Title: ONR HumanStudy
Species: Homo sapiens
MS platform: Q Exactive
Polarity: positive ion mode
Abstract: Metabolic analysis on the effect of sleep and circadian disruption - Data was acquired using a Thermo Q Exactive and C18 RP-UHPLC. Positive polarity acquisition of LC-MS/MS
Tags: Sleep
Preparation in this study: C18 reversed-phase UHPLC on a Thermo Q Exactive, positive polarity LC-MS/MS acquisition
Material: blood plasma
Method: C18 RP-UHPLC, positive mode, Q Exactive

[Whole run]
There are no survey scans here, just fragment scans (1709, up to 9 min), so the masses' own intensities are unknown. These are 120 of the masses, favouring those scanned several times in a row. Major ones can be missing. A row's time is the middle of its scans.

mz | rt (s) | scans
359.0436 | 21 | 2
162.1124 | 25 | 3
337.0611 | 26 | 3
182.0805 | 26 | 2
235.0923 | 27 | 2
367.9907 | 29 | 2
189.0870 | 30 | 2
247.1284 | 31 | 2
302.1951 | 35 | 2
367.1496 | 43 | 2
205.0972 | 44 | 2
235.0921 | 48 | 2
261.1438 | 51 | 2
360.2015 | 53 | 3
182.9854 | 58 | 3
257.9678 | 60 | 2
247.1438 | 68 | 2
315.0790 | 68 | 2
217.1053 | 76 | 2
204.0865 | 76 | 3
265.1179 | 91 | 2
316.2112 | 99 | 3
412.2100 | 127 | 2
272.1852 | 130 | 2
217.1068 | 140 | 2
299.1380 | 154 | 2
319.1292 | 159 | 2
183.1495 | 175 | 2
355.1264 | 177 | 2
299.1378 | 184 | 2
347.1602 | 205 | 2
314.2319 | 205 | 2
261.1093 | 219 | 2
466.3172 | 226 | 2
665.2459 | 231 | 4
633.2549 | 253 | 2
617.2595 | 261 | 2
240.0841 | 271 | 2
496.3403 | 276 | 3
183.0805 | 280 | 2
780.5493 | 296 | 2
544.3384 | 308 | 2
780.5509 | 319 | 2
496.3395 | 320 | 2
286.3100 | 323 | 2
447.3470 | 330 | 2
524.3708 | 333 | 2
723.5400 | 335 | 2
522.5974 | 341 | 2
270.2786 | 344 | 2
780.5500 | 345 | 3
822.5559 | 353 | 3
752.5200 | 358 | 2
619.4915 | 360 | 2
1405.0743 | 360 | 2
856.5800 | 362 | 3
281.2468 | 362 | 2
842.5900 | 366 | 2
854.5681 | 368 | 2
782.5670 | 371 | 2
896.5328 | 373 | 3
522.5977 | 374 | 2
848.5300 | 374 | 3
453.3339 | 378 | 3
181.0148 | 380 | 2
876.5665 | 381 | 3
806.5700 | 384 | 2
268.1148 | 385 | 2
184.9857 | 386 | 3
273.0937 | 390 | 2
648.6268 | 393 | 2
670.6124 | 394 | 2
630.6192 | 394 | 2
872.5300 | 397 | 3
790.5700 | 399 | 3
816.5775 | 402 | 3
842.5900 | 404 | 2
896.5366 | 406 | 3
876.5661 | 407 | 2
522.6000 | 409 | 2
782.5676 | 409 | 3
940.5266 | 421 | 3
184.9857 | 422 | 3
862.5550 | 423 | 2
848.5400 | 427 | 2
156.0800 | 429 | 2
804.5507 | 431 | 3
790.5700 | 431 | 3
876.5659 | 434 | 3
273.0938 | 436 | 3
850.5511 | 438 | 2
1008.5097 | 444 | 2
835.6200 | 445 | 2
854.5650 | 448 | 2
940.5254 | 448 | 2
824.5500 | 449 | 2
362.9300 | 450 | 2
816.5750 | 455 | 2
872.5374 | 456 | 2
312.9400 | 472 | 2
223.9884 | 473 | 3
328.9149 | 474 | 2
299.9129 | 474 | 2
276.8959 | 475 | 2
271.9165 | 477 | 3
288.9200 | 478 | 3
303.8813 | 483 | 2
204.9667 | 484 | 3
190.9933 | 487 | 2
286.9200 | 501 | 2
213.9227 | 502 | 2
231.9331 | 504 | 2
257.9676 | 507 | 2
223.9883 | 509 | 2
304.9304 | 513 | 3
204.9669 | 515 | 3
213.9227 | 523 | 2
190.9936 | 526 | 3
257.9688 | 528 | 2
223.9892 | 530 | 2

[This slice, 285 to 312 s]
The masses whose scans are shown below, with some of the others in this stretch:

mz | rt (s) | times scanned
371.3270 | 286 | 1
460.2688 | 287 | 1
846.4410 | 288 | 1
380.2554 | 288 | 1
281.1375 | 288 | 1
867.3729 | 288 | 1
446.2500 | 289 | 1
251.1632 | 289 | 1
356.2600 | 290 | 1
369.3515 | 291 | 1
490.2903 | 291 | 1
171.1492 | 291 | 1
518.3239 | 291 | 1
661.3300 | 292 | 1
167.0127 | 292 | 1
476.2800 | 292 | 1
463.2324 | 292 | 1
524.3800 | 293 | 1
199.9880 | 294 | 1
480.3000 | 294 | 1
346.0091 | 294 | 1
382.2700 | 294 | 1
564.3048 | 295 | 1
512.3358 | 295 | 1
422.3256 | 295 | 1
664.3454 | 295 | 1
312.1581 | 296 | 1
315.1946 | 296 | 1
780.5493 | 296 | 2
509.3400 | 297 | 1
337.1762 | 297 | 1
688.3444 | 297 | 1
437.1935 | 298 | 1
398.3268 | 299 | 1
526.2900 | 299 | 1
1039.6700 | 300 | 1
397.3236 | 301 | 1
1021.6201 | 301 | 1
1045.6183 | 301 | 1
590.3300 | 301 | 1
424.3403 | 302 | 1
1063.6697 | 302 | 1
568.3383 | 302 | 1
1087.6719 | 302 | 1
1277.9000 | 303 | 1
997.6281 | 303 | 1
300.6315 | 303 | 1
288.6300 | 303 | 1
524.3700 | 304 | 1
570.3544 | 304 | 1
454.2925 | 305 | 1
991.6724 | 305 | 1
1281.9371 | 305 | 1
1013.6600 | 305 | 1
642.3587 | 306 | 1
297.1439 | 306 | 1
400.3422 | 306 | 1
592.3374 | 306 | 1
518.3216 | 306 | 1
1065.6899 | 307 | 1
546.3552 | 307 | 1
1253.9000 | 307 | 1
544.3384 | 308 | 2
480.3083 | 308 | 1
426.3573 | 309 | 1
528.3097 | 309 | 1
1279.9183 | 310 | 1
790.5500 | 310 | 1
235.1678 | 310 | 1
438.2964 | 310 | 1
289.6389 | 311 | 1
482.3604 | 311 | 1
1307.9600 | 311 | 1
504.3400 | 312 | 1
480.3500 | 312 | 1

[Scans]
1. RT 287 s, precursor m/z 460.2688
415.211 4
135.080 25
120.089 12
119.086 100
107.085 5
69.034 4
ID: Tentative composition C26H38NO6+. A better scan would help confirm this.
Annotated peaks:
- 415.211 C24H31O6+ (C2H7N lost)
- 135.080 C9H11O+
- 119.086 C9H11+
- 107.085 C8H11+

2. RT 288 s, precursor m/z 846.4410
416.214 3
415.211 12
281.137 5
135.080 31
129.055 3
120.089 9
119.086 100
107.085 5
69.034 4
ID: Tentative composition C48H64NO12+. Another ion of the same compound would help confirm this.
Annotated peaks:
- 415.211 C24H31O6+
- 281.137 C15H21O5+
- 135.080 C9H11O+
- 119.086 C9H11+
- 107.085 C8H11+
- 69.034 C4H5O+

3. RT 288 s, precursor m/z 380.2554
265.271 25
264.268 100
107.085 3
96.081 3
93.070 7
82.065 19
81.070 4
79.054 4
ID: Probably SPBP 18:1;O2, C18H38NO5P, as [M+H]+.

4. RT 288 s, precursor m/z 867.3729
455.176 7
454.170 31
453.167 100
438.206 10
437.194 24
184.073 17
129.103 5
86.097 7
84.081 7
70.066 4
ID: Small ions: 129.103 C6H13N2O+, 86.097 C5H12N+, 84.081 C5H10N+.

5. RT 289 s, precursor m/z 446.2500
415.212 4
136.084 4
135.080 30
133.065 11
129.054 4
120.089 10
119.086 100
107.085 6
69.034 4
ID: Likely formula C25H32O6 ([M+NH4]+, ion C25H36NO6+).
Candidates for C25H32O6 [M+NH4]+, with the chance of each:
- Cc1ccc(C2OC(C(O)CO)C3OC(c4ccc(C)c(C)c4)OC(C)C3O2)cc1C 0.13
- Cc1ccc(C2OC3COC(c4ccc(C(C)C)cc4)OC3C(C(O)CO)O2)cc1C 0.09
- Cc1ccc(C2OCC3OC(c4ccc(C(C)C)cc4)OC(C(O)CO)C3O2)cc1C 0.05
- other 0.73
Annotated peaks:
- 415.212 C24H31O6+ (CH5N lost)
- 135.080 C9H11O+
- 133.065 C9H9O+
- 129.054 C6H9O3+
- 119.086 C9H11+
- 107.085 C8H11+
- 69.034 C4H5O+

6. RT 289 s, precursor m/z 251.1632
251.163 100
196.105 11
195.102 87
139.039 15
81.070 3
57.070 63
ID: [M+H]+ of C15H22O3, probably 3,5-Di-Tert-Butyl-4-Hydroxybenzoic Acid, CC(C)(C)c1cc(C(=O)O)cc(C(C)(C)C)c1O. Likely class: Benzene and substituted derivatives.
Candidates for C15H22O3 [M+H]+, with the chance of each:
- 3,5-Di-Tert-Butyl-4-Hydroxybenzoic Acid, CC(C)(C)c1cc(C(=O)O)cc(C(C)(C)C)c1O 0.70
- other 0.30
Annotated peaks:
- 251.163 C15H23O3+ (precursor)
- 195.102 C11H15O3+ from *c1cc(C(=O)O)cc(C(C)(C)C)c1O
- 139.039 C7H7O3+
- 57.070 C4H9+ from *C(C)(C)C

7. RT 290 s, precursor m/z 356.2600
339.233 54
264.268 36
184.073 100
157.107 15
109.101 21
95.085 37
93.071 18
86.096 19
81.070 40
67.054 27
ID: Mass differences fit NH3 to 339.233. Small ions: 109.101 C8H13+, 95.085 C7H11+, 93.071 C7H9+, 86.096 C5H12N+, 81.070 C6H9+, 67.054 C5H7+.

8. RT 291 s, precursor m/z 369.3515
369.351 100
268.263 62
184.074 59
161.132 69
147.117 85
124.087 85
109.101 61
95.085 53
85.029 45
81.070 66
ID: Small ions: 161.132 C12H17+, 147.117 C11H15+, 109.101 C8H13+, 95.085 C7H11+, 85.029 C4H5O2+, 81.070 C6H9+.

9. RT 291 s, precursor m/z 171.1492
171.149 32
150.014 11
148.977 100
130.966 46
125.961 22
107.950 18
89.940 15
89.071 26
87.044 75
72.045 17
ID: Tentative composition C9H19N2O+. Much of the strong signal is not assigned to this ion.

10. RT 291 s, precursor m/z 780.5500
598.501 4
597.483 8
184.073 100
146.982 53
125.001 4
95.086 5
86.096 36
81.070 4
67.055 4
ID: Probably PC 36:5, C44H78NO8P, as [M+H]+.
Annotated peaks:
- 184.073 C5H15NO4P+
- 95.086 C7H11+
- 86.096 C5H12N+
- 81.070 C6H9+

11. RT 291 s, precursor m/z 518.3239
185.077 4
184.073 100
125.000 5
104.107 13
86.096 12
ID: Ion formula C24H50NNaO7P+; adduct and structure open. Likely class: Glycerophospholipids. Another ion of the same compound would help confirm this.
Annotated peaks:
- 104.107 C5H14NO+
- 86.096 C5H12N+

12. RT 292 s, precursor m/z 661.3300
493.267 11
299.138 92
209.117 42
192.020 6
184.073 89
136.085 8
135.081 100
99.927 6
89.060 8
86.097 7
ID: Small ions: 135.081 C9H11O+, 89.060 C4H9O2+, 86.097 C5H12N+.

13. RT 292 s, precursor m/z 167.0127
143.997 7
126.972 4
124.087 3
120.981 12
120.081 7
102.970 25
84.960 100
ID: Likely inorganic or metal-containing ion.

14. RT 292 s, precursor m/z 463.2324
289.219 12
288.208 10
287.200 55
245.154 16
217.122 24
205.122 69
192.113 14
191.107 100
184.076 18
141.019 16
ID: Tentative composition C25H35O8+.
Annotated peaks:
- 288.208 C19H28O2+•
- 287.200 C19H27O2+
- 245.154 C16H21O2+
- 217.122 C14H17O2+
- 205.122 C13H17O2+
- 191.107 C12H15O2+
- 141.019 C6H5O4+

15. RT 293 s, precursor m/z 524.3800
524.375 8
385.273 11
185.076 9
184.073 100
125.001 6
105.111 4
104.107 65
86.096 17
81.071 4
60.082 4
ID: Small ions: 104.107 C5H14NO+, 86.096 C5H12N+. Possible markers: 104.107 (choline).

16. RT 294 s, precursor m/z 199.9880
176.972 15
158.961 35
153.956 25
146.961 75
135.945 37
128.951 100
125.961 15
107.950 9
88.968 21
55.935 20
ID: Likely inorganic or metal-containing ion.

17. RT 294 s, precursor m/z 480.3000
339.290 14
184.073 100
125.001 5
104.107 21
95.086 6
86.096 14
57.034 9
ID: Small ions: 104.107 C5H14NO+, 95.086 C7H11+, 86.096 C5H12N+, 57.034 C3H5O+. Possible markers: 104.107 (choline).

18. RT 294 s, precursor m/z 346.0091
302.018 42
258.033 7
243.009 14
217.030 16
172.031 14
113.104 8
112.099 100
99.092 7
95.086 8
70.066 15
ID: Likely metal adduct ion.

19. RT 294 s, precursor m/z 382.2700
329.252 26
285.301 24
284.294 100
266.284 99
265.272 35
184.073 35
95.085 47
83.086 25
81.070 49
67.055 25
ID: Tentatively the lipid SPBP 18:0;O2 (C18H40NO5P, [M+H]+).
Annotated peaks:
- 284.294 C18H38NO+ (H3PO4 lost)
- 184.073 C5H15NO4P+
- 95.085 C7H11+
- 83.086 C6H11+
- 81.070 C6H9+
- 67.055 C5H7+

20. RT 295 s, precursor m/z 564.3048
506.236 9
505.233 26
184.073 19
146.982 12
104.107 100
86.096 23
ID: Tentatively the lipid LPC 20:5 (C28H48NO7P, [M+Na]+).
Annotated peaks:
- 505.233 C25H39NaO7P+ (C3H9N lost)
- 146.982 C2H5NaO4P+
- 104.107 C5H14NO+
- 86.096 C5H12N+

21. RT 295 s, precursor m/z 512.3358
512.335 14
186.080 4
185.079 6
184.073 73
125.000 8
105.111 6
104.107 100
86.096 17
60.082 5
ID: Tentatively the lipid LPC 16:0;O (C24H50NO8P, [M+H]+).
Annotated peaks:
- 512.335 C24H51NO8P+ (precursor)
- 184.073 C5H15NO4P+
- 125.000 C2H6O4P+
- 104.107 C5H14NO+
- 86.096 C5H12N+
- 60.082 C3H10N+

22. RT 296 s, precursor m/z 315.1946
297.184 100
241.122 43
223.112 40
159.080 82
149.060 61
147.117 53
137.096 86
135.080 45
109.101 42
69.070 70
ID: C20H26O3, [M+H]+: 4-Oxoretinoic acid or an isomer (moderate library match). CC(C=CC1=C(C)C(=O)CCC1(C)C)=CC=CC(C)=CC(=O)O.
Annotated peaks:
- 297.184 C20H25O2+ (H2O lost)
- 241.122 C16H17O2+ (C4H10O lost)
- 159.080 C11H11O+
- 147.117 C11H15+
- 137.096 C9H13O+
- 135.080 C9H11O+
- 109.101 C8H13+
- 69.070 C5H9+

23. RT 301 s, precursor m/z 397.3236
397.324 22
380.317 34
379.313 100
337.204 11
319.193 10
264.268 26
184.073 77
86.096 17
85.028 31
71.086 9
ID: Mass differences fit H2O to 379.313. Small ions: 86.096 C5H12N+, 85.028 C4H5O2+, 71.086 C5H11+.

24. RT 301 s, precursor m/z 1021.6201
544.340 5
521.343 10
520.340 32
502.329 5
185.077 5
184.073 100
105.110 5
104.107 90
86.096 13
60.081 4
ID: Small ions: 104.107 C5H14NO+, 86.096 C5H12N+. Possible markers: 104.107 (choline).

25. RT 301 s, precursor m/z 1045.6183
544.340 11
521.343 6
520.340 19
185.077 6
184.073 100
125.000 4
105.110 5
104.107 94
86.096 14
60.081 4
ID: Small ions: 104.107 C5H14NO+, 86.096 C5H12N+. Possible markers: 104.107 (choline).

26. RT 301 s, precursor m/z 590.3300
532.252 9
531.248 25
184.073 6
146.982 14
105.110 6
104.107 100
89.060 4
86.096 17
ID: Tentative composition C25H53NO12P+. Another ion of the same compound would help confirm this.
Annotated peaks:
- 184.073 C5H15NO4P+

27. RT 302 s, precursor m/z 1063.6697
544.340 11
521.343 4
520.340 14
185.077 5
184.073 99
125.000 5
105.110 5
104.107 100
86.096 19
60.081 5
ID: Small ions: 104.107 C5H14NO+, 86.096 C5H12N+, 60.081 C3H10N+. Possible markers: 104.107 (choline).

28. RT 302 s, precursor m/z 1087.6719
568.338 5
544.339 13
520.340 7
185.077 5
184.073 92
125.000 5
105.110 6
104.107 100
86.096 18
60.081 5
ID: Tentative composition C56H101N2O14P2+.
Annotated peaks:
- 184.073 C5H15NO4P+
- 125.000 C2H6O4P+
- 104.107 C5H14NO+
- 86.096 C5H12N+
- 60.081 C3H10N+

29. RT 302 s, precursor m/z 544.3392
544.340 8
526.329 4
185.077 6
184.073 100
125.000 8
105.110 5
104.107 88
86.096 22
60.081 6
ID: Lipid: LPC 20:4 (C28H50NO7P, [M+H]+).
Annotated peaks:
- 544.340 C28H51NO7P+ (precursor)
- 184.073 C5H15NO4P+
- 125.000 C2H6O4P+
- 104.107 C5H14NO+
- 86.096 C5H12N+
- 60.081 C3H10N+

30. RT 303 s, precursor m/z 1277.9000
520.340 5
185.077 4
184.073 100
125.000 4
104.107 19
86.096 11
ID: Small ions: 104.107 C5H14NO+, 86.096 C5H12N+. Possible markers: 104.107 (choline).

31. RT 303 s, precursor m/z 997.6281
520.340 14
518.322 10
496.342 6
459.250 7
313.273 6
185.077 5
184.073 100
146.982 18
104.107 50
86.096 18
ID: Small ions: 104.107 C5H14NO+, 86.096 C5H12N+. Possible markers: 104.107 (choline).

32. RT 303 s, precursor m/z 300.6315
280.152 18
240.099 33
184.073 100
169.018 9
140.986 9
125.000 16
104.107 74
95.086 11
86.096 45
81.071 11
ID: Small ions: 95.086 C7H11+, 86.096 C5H12N+, 81.071 C6H9+.

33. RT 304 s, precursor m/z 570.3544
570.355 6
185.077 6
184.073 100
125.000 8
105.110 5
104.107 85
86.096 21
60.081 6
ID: [M+H]+ of LPC 22:5, C30H52NO7P (rule-based lipid annotation). Double-bond position and branching are not determined.
Annotated peaks:
- 570.355 C30H53NO7P+ (precursor)
- 184.073 C5H15NO4P+
- 125.000 C2H6O4P+
- 104.107 C5H14NO+
- 86.096 C5H12N+
- 60.081 C3H10N+

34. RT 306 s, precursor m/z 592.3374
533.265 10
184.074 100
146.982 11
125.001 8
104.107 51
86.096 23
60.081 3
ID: Comes out with scan 33, and the two masses fit one molecule, C30H52NO7P, as [M+H]+ there and [M+Na]+ here. That would make the ion C30H52NNaO7P+.
Annotated peaks:
- 533.265 C27H43NaO7P+ (C3H9N lost)
- 146.982 C2H5NaO4P+
- 104.107 C5H14NO+
- 86.096 C5H12N+

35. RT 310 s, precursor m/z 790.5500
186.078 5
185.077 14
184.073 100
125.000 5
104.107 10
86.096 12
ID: Tentatively the lipid PS 36:2 (C42H78NO10P, [M+H]+). The selected precursor is its M+2 isotope peak.

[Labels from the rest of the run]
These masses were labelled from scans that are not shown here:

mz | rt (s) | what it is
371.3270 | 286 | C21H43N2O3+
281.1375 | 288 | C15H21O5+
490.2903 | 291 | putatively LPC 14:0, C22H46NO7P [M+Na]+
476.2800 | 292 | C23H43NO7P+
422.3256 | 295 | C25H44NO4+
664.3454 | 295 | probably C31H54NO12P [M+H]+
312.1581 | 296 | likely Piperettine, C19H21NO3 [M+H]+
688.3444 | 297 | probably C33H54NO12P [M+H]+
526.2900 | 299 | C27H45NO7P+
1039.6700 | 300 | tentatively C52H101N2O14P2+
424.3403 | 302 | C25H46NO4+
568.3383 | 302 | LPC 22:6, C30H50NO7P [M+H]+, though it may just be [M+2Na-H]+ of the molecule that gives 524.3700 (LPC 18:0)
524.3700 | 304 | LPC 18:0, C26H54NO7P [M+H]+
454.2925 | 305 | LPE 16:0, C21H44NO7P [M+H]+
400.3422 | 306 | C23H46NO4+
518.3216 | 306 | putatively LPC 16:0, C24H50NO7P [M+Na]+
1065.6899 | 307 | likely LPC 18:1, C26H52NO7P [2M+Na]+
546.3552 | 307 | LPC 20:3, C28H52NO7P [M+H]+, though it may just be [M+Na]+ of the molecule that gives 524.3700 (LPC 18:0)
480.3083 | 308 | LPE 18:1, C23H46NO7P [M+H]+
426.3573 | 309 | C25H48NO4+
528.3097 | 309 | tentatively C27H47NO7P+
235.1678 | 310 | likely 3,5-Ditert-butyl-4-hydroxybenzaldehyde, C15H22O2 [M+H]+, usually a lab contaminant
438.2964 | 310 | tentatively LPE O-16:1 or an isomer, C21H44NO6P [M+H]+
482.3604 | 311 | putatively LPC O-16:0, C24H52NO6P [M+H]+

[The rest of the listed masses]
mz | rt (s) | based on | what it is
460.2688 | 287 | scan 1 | tentatively C26H38NO6+
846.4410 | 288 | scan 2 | tentatively C48H64NO12+
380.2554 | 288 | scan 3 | likely SPBP 18:1;O2, C18H38NO5P [M+H]+
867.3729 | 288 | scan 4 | unknown
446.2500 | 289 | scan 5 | probably C25H32O6 [M+NH4]+
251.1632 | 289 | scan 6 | likely 3,5-Di-Tert-Butyl-4-Hydroxybenzoic Acid, C15H22O3 [M+H]+, usually a lab contaminant
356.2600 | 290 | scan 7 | unknown
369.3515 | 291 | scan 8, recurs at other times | unknown (perhaps background, or a peak's tail)
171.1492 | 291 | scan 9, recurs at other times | tentatively C9H19N2O+ (the spectrum may be mixed) (perhaps background, or a peak's tail)
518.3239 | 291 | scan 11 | probably C24H50NNaO7P+
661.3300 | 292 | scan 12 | unknown
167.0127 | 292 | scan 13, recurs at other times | probably an inorganic or metal-containing ion (perhaps background, or a peak's tail)
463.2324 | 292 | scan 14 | tentatively C25H35O8+
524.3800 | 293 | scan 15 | unknown
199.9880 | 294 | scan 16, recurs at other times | probably an inorganic or metal-containing ion (perhaps background, or a peak's tail)
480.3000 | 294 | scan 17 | unknown
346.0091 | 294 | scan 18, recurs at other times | probably a metal adduct ion (perhaps background, or a peak's tail)
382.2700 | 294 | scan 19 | tentatively SPBP 18:0;O2, C18H40NO5P [M+H]+
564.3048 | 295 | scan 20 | tentatively LPC 20:5, C28H48NO7P [M+Na]+
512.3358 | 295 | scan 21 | tentatively LPC 16:0;O, C24H50NO8P [M+H]+
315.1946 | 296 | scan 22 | tentatively 4-Oxoretinoic acid or an isomer, C20H26O3 [M+H]+
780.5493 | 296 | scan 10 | likely PC 36:5, C44H78NO8P [M+H]+
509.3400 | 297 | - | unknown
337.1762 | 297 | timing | probably [M+Na]+ of the molecule that gives 315.1946 (tentatively 4-Oxoretinoic acid or an isomer)
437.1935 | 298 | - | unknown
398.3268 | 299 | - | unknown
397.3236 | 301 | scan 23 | unknown
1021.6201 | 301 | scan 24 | unknown
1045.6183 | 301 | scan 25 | unknown
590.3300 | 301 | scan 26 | tentatively C25H53NO12P+
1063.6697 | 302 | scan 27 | unknown
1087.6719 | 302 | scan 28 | tentatively C56H101N2O14P2+
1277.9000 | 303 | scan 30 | unknown
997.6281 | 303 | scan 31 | unknown
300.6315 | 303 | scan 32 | unknown
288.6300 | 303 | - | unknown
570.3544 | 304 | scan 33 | LPC 22:5, C30H52NO7P [M+H]+
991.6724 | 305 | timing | probably [2M+H]+ of the molecule that gives 518.3216 (putatively LPC 16:0)
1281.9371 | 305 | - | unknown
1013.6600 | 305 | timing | probably [2M+Na]+ of the molecule that gives 518.3216 (putatively LPC 16:0)
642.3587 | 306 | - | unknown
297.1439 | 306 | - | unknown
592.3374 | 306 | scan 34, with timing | probably [M+Na]+ of the molecule that gives 570.3544 (LPC 22:5)
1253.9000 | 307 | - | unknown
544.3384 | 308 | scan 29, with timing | LPC 20:4, C28H50NO7P [M+H]+, though it may just be [M+Na]+ of the molecule that gives 1065.6899 (likely LPC 18:1)
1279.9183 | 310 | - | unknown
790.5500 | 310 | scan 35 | perhaps an isotope peak of C42H79NO10P+
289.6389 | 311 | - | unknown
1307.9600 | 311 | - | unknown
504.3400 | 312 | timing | probably [M+Na]+ of the molecule that gives 482.3604 (putatively LPC O-16:0)
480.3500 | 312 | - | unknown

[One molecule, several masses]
- At 296 s, 2 masses probably come from one molecule, tentatively 4-Oxoretinoic acid or an isomer (C20H26O3): 315.1946 [M+H]+ and 337.1762 [M+Na]+.
- At 304 s, 2 masses probably come from one molecule, LPC 22:5 (C30H52NO7P): 570.3544 [M+H]+ and 592.3374 [M+Na]+.
- At 306 s, 3 masses probably come from one molecule, putatively LPC 16:0 (C24H50NO7P): 518.3216 [M+Na]+, 991.6724 [2M+H]+ and 1013.6600 [2M+Na]+.
- At 311 s, 2 masses probably come from one molecule, putatively LPC O-16:0 (C24H52NO6P): 482.3604 [M+H]+ and 504.3400 [M+Na]+.